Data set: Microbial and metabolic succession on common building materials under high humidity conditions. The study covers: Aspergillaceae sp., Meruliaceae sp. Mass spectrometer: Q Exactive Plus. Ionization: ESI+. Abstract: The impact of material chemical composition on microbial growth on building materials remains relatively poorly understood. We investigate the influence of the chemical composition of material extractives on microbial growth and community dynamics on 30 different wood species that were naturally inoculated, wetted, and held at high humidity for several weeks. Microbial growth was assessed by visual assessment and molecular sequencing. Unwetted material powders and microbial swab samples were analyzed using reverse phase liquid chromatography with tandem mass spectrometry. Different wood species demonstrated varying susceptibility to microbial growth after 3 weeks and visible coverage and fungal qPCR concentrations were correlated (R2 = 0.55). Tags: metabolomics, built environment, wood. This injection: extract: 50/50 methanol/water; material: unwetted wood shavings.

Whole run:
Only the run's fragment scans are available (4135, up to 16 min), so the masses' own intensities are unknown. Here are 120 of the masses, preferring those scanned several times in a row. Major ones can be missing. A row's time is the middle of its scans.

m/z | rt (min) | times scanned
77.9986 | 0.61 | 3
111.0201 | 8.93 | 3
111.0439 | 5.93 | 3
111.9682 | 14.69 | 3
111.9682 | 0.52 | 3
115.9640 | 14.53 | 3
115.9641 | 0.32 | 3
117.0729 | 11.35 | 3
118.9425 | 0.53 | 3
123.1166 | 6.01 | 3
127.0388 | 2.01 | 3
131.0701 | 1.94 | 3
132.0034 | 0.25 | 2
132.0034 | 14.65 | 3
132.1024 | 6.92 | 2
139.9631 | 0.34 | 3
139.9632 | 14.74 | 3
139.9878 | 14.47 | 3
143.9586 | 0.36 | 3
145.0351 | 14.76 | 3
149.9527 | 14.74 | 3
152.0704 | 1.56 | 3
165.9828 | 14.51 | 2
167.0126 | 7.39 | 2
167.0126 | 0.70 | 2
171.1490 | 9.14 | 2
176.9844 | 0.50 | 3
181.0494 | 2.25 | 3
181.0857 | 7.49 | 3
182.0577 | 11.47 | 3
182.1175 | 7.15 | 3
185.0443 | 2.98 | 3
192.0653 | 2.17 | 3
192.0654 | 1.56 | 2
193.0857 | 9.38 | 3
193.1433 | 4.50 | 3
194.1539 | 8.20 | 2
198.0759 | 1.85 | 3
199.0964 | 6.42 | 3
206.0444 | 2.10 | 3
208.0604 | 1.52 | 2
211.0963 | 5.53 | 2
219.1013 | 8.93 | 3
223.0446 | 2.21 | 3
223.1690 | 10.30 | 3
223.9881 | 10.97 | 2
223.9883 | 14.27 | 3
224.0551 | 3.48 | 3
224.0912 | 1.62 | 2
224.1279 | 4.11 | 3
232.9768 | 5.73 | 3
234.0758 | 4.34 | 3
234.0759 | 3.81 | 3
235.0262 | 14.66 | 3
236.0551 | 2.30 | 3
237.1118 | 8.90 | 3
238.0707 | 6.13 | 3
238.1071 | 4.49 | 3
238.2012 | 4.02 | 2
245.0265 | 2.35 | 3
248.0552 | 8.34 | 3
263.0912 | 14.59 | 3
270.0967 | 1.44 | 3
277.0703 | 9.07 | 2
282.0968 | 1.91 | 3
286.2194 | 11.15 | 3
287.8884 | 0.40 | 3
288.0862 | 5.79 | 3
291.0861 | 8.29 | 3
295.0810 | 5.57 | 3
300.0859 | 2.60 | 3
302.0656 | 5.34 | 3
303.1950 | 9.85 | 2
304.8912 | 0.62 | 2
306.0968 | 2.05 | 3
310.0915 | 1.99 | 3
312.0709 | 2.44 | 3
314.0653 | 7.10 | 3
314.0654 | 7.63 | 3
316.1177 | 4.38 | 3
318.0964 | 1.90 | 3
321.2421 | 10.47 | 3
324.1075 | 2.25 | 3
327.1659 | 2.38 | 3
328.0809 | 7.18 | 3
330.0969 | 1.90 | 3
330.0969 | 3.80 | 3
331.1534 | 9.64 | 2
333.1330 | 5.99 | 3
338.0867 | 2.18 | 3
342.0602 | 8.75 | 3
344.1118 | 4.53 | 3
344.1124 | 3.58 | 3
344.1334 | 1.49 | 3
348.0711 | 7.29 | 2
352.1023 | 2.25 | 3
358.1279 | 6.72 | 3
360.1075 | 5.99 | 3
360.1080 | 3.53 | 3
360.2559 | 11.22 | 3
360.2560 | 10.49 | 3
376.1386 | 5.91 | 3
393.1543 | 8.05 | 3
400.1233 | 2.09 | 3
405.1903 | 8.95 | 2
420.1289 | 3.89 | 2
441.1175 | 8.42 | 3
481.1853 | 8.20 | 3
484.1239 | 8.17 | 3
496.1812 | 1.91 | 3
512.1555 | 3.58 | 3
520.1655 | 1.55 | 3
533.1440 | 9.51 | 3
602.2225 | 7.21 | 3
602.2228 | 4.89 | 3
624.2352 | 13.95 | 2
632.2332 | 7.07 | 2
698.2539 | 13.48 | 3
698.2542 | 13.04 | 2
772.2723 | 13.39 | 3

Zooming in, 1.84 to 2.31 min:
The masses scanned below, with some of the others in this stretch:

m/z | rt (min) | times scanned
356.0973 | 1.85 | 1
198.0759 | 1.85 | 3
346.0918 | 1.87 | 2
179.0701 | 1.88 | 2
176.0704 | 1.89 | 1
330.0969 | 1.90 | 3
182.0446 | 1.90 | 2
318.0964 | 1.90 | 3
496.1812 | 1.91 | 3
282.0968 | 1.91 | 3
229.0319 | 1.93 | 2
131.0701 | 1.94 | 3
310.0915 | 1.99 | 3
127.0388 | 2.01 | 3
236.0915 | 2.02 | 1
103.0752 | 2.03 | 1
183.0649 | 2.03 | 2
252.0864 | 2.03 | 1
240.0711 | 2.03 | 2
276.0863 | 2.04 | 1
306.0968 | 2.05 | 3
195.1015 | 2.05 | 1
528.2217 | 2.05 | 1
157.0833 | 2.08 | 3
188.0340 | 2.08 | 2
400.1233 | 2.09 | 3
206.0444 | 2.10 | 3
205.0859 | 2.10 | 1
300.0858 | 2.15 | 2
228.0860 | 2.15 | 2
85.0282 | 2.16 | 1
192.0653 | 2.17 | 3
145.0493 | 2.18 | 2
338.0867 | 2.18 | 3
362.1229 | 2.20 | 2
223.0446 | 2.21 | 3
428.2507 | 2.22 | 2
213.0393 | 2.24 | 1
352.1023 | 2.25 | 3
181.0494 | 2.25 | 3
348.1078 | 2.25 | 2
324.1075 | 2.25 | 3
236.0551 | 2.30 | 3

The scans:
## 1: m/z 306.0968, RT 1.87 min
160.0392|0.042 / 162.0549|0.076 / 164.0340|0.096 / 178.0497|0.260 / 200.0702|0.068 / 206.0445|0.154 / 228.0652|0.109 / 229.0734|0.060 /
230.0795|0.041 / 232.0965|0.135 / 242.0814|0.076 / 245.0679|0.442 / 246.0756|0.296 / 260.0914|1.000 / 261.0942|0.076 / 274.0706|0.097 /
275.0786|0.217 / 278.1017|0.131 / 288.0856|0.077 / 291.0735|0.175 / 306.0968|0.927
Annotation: Ion formula C15H16NO6+; adduct and structure open.
Fragment ions:
- 160.0392 C9H6NO2+
- 162.0549 C9H8NO2+
- 164.0340 C8H6NO3+
- 178.0497 C9H8NO3+
- 200.0702 C12H10NO2+
- 206.0445 C10H8NO4+
- 228.0652 C13H10NO3+
- 232.0965 C13H14NO3+
- 242.0814 C14H12NO3+
- 245.0679 C13H11NO4+•
- 246.0756 C13H12NO4+
- 260.0914 C14H14NO4+
- 274.0706 C14H12NO5+
- 275.0786 C14H13NO5+•
- 278.1017 C14H16NO5+
- 288.0856 C15H14NO5+
- 291.0735 C14H13NO6+•
- 306.0968 C15H16NO6+ (precursor)

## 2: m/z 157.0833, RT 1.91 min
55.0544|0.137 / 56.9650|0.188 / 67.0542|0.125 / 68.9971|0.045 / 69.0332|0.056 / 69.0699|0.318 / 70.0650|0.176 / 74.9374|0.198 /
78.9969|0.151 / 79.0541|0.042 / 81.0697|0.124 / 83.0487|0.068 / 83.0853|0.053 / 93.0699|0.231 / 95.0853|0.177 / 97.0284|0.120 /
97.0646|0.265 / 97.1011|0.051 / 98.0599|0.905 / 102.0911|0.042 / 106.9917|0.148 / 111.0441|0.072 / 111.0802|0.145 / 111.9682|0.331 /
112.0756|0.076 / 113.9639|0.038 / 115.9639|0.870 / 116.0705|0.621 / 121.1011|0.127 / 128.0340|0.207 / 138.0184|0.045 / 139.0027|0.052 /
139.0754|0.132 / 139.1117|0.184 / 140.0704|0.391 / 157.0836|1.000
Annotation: By mass alone: 116.0705 C5H10NO2+, 112.0756 C6H10NO+, 111.0441 C6H7O2+, 98.0599 C5H8NO+, 97.0284 C5H5O2+. No confident formula. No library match.

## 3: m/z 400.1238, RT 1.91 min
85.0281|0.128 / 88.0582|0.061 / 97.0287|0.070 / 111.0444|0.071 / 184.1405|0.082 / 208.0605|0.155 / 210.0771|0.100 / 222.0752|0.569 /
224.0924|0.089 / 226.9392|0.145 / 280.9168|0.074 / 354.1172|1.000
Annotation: Level 4: C17H22NO10+.
Fragment ions:
- 85.0281 C4H5O2+
- 97.0287 C5H5O2+
- 111.0444 C6H7O2+
- 208.0605 C10H10NO4+
- 222.0752 C11H12NO4+
- 224.0924 C11H14NO4+
- 354.1172 C16H20NO8+

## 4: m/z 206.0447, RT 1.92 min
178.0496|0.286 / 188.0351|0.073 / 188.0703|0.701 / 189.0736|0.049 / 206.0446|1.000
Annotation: Ion C10H8NO4+, likely [M+H]+ of C10H7NO4; structure open.

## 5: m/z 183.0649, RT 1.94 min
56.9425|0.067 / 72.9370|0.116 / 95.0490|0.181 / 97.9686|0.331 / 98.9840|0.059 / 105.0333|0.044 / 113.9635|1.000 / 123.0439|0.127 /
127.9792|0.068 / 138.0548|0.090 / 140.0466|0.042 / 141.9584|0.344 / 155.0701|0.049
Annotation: Ion C9H11O4+, likely [M+H]+ of C9H10O4; structure open. Some main peaks are unassigned, so the spectrum may be mixed.

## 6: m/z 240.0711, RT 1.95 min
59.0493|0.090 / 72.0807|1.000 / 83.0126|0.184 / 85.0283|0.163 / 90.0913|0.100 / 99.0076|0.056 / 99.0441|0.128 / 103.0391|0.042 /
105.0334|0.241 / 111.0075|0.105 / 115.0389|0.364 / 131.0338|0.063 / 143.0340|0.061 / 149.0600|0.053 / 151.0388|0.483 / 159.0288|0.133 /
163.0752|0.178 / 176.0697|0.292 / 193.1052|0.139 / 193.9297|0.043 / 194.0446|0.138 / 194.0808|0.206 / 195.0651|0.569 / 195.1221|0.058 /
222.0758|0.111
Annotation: Ion formula C7H14NO8+; adduct and structure open. This scan alone may not settle the call.

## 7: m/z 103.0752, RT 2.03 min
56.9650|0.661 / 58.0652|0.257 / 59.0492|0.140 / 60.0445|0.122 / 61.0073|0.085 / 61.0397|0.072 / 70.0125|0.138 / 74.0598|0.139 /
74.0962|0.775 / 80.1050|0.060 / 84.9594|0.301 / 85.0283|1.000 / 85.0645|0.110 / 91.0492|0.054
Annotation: Best ion formula, uncertain: C5H11O2+.

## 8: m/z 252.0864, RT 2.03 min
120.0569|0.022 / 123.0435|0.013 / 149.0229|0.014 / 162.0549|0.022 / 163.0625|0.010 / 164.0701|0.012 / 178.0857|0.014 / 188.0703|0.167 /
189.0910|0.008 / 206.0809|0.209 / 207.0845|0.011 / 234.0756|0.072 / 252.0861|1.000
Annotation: Ion C12H14NO5+, likely [M+H]+ of C12H13NO5; structure open.
Fragment ions:
- 120.0569 C8H8O+•
- 123.0435 C7H7O2+
- 149.0229 C8H5O3+
- 162.0549 C9H8NO2+
- 164.0701 C9H10NO2+
- 178.0857 C10H12NO2+
- 188.0703 C11H10NO2+
- 206.0809 C11H12NO3+
- 234.0756 C12H12NO4+
- 252.0861 C12H14NO5+ (precursor)

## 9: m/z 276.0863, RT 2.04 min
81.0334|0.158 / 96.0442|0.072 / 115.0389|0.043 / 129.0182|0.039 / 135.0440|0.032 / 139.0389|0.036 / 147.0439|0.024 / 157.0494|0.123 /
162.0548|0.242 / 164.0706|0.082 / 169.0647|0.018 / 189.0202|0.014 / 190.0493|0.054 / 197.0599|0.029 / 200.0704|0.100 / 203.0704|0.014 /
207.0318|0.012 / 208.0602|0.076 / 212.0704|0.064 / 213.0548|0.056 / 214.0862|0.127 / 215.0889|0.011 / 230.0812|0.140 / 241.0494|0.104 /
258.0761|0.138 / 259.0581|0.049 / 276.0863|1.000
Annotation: Ion C14H14NO5+, likely [M+H]+ of C14H13NO5; structure open. Class: Tetrahydroisoquinolines.
Fragment ions:
- 81.0334 C5H5O+
- 96.0442 C5H6NO+
- 115.0389 C5H7O3+
- 129.0182 C5H5O4+
- 135.0440 C8H7O2+
- 139.0389 C7H7O3+
- 147.0439 C9H7O2+
- 157.0494 C7H9O4+
- 162.0548 C9H8NO2+
- 164.0706 C9H10NO2+
- 169.0647 C12H9O+
- 190.0493 C10H8NO3+
- 197.0599 C13H9O2+
- 200.0704 C12H10NO2+
- 203.0704 C12H11O3+
- 208.0602 C10H10NO4+
- 212.0704 C13H10NO2+
- 213.0548 C13H9O3+
- 214.0862 C13H12NO2+
- 230.0812 C13H12NO3+
- 241.0494 C14H9O4+
- 258.0761 C14H12NO4+
- 276.0863 C14H14NO5+ (precursor)

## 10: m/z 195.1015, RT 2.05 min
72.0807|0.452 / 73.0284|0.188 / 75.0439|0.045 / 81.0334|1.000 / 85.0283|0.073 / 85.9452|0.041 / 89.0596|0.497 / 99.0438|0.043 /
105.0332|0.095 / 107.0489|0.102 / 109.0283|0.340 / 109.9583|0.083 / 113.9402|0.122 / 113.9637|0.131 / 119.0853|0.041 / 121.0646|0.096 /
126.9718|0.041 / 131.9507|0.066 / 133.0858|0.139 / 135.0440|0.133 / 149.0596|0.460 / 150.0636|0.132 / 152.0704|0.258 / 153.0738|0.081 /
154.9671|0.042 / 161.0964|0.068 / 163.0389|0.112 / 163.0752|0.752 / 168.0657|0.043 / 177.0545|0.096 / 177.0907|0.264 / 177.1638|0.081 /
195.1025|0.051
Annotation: Ion C11H15O3+, likely [M+H]+ of C11H14O3; structure open.
Fragment ions:
- 73.0284 C3H5O2+
- 75.0439 C3H7O2+
- 81.0334 C5H5O+
- 85.0283 C4H5O2+
- 99.0438 C5H7O2+
- 105.0332 C7H5O+
- 107.0489 C7H7O+
- 109.0283 C6H5O2+
- 119.0853 C9H11+
- 121.0646 C8H9O+
- 135.0440 C8H7O2+
- 149.0596 C9H9O2+
- 163.0752 C10H11O2+
- 177.0907 C11H13O2+
- 195.1025 C11H15O3+ (precursor)

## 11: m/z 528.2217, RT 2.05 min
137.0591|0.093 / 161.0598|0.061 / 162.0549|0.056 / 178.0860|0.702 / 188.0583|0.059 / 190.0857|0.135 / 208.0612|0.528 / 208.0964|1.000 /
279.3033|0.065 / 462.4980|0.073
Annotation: Candidate ion formulas, none certain: C28H34NO9+, score 0.80. Assuming C28H34NO9+: peaks explained: 208.0964 C11H14NO3+, 208.0612 C10H10NO4+, 190.0857 C11H12NO2+, 178.0860 C10H12NO2+, 162.0549 C9H8NO2+, 161.0598 C10H9O2+, 137.0591 C8H9O2+. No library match.

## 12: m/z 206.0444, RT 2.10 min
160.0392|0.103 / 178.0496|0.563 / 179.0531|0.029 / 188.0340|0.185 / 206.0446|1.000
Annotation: Ion formula C10H8NO4+; adduct and structure open. Class: Quinolines and derivatives.
Fragment ions:
- 160.0392 C9H6NO2+
- 178.0496 C9H8NO3+
- 188.0340 C10H6NO3+
- 206.0446 C10H8NO4+ (precursor)

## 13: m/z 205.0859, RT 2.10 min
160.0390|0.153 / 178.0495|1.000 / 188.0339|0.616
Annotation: Probably not a sample metabolite as such: calcium adduct ion, CaC6H17N2O3+.

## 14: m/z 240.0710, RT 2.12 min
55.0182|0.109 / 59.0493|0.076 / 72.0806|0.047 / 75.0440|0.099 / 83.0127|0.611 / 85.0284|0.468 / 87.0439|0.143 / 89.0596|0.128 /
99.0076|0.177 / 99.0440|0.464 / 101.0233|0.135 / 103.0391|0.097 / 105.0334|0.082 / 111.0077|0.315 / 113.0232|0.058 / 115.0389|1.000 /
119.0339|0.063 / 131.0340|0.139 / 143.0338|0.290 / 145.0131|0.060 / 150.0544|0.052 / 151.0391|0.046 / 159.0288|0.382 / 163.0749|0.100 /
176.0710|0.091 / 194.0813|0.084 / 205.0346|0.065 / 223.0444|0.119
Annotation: Ion C7H14NO8+, likely [M+NH4]+ of C7H10O8; structure open.
Fragment ions:
- 55.0182 C3H3O+
- 59.0493 C3H7O+
- 75.0440 C3H7O2+
- 83.0127 C4H3O2+
- 85.0284 C4H5O2+
- 87.0439 C4H7O2+
- 89.0596 C4H9O2+
- 99.0076 C4H3O3+
- 99.0440 C5H7O2+
- 101.0233 C4H5O3+
- 103.0391 C4H7O3+
- 111.0077 C5H3O3+
- 113.0232 C5H5O3+
- 115.0389 C5H7O3+
- 119.0339 C4H7O4+
- 131.0340 C5H7O4+
- 143.0338 C6H7O4+
- 145.0131 C5H5O5+
- 159.0288 C6H7O5+
- 205.0346 C7H9O7+
- 223.0444 C7H11O8+

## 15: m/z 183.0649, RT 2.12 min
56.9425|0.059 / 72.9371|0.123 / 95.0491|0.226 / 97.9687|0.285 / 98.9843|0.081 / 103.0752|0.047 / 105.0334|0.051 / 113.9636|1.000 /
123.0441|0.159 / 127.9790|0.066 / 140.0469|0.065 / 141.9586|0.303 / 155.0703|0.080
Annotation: Ion C9H11O4+, likely [M+H]+ of C9H10O4; structure open. Some main peaks are unassigned, so the spectrum may be mixed.

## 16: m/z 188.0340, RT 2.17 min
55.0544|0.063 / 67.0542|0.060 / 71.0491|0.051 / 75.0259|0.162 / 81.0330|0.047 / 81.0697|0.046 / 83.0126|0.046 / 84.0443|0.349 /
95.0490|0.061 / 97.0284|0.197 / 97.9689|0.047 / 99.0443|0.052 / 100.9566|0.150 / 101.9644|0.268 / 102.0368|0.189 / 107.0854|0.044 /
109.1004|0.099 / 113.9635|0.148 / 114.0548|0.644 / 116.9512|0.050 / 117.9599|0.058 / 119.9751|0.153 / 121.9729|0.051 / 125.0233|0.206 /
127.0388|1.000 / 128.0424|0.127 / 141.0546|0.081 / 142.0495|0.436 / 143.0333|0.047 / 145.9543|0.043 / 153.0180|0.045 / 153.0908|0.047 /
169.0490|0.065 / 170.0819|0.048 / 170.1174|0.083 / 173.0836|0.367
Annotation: Best ion formula, uncertain: C10H6NO3+. This ion alone may not settle the call. Some main peaks are unassigned, so the spectrum may be mixed.

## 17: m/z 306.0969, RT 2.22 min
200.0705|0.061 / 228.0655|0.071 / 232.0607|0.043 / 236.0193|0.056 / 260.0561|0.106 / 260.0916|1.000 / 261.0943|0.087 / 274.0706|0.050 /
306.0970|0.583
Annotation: Ion formula C15H16NO6+; adduct and structure open.
Fragment ions:
- 200.0705 C12H10NO2+
- 228.0655 C13H10NO3+
- 232.0607 C12H10NO4+
- 236.0193 C10H6NO6+
- 260.0561 C13H10NO5+
- 260.0916 C14H14NO4+
- 274.0706 C14H12NO5+
- 306.0970 C15H16NO6+ (precursor)

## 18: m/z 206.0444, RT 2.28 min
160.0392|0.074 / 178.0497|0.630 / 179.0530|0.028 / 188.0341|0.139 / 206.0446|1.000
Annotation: Ion formula C10H8NO4+; adduct and structure open. Class: Quinolines and derivatives.
Fragment ions:
- 160.0392 C9H6NO2+
- 178.0497 C9H8NO3+
- 188.0341 C10H6NO3+
- 206.0446 C10H8NO4+ (precursor)

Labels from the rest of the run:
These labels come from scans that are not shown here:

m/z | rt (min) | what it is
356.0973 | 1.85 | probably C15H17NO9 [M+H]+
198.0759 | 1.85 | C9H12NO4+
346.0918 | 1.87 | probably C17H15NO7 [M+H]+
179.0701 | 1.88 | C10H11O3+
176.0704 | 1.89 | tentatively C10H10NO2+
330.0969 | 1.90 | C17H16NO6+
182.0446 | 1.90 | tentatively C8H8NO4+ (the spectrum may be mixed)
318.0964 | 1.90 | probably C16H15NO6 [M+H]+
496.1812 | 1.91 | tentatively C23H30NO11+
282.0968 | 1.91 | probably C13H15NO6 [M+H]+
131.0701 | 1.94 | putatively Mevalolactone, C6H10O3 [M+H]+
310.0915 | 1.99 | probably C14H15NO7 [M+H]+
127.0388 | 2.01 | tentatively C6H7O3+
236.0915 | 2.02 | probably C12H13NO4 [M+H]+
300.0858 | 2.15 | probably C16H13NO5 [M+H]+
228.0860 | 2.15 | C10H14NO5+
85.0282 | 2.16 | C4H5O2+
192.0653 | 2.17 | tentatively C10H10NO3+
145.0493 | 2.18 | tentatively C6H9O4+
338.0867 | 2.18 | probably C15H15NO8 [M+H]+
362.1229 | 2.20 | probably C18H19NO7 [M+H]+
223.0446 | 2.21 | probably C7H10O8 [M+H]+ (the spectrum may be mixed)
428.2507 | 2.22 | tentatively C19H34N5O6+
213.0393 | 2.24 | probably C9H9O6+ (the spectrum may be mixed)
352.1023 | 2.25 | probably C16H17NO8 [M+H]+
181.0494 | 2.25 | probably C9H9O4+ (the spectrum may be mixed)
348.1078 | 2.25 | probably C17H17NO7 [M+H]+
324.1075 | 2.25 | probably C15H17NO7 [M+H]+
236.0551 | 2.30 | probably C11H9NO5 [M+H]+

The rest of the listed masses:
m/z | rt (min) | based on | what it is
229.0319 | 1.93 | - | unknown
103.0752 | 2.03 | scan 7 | tentatively C5H11O2+
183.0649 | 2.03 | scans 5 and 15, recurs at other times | probably C9H10O4 [M+H]+ (the spectrum may be mixed) (perhaps background, or a peak's tail)
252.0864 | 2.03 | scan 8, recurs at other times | probably C12H13NO5 [M+H]+ (perhaps background, or a peak's tail)
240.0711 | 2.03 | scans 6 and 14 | probably C7H10O8 [M+NH4]+
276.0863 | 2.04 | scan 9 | probably C14H13NO5 [M+H]+
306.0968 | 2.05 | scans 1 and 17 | C15H16NO6+
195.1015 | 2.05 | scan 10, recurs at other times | probably C11H14O3 [M+H]+ (perhaps background, or a peak's tail)
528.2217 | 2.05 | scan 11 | unknown
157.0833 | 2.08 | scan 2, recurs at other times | unknown (perhaps background, or a peak's tail)
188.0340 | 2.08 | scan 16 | tentatively C10H6NO3+ (the spectrum may be mixed)
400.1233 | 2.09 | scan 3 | C17H22NO10+
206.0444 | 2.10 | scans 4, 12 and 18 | probably C10H7NO4 [M+H]+
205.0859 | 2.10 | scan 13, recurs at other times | probably a calcium adduct ion (perhaps background, or a peak's tail)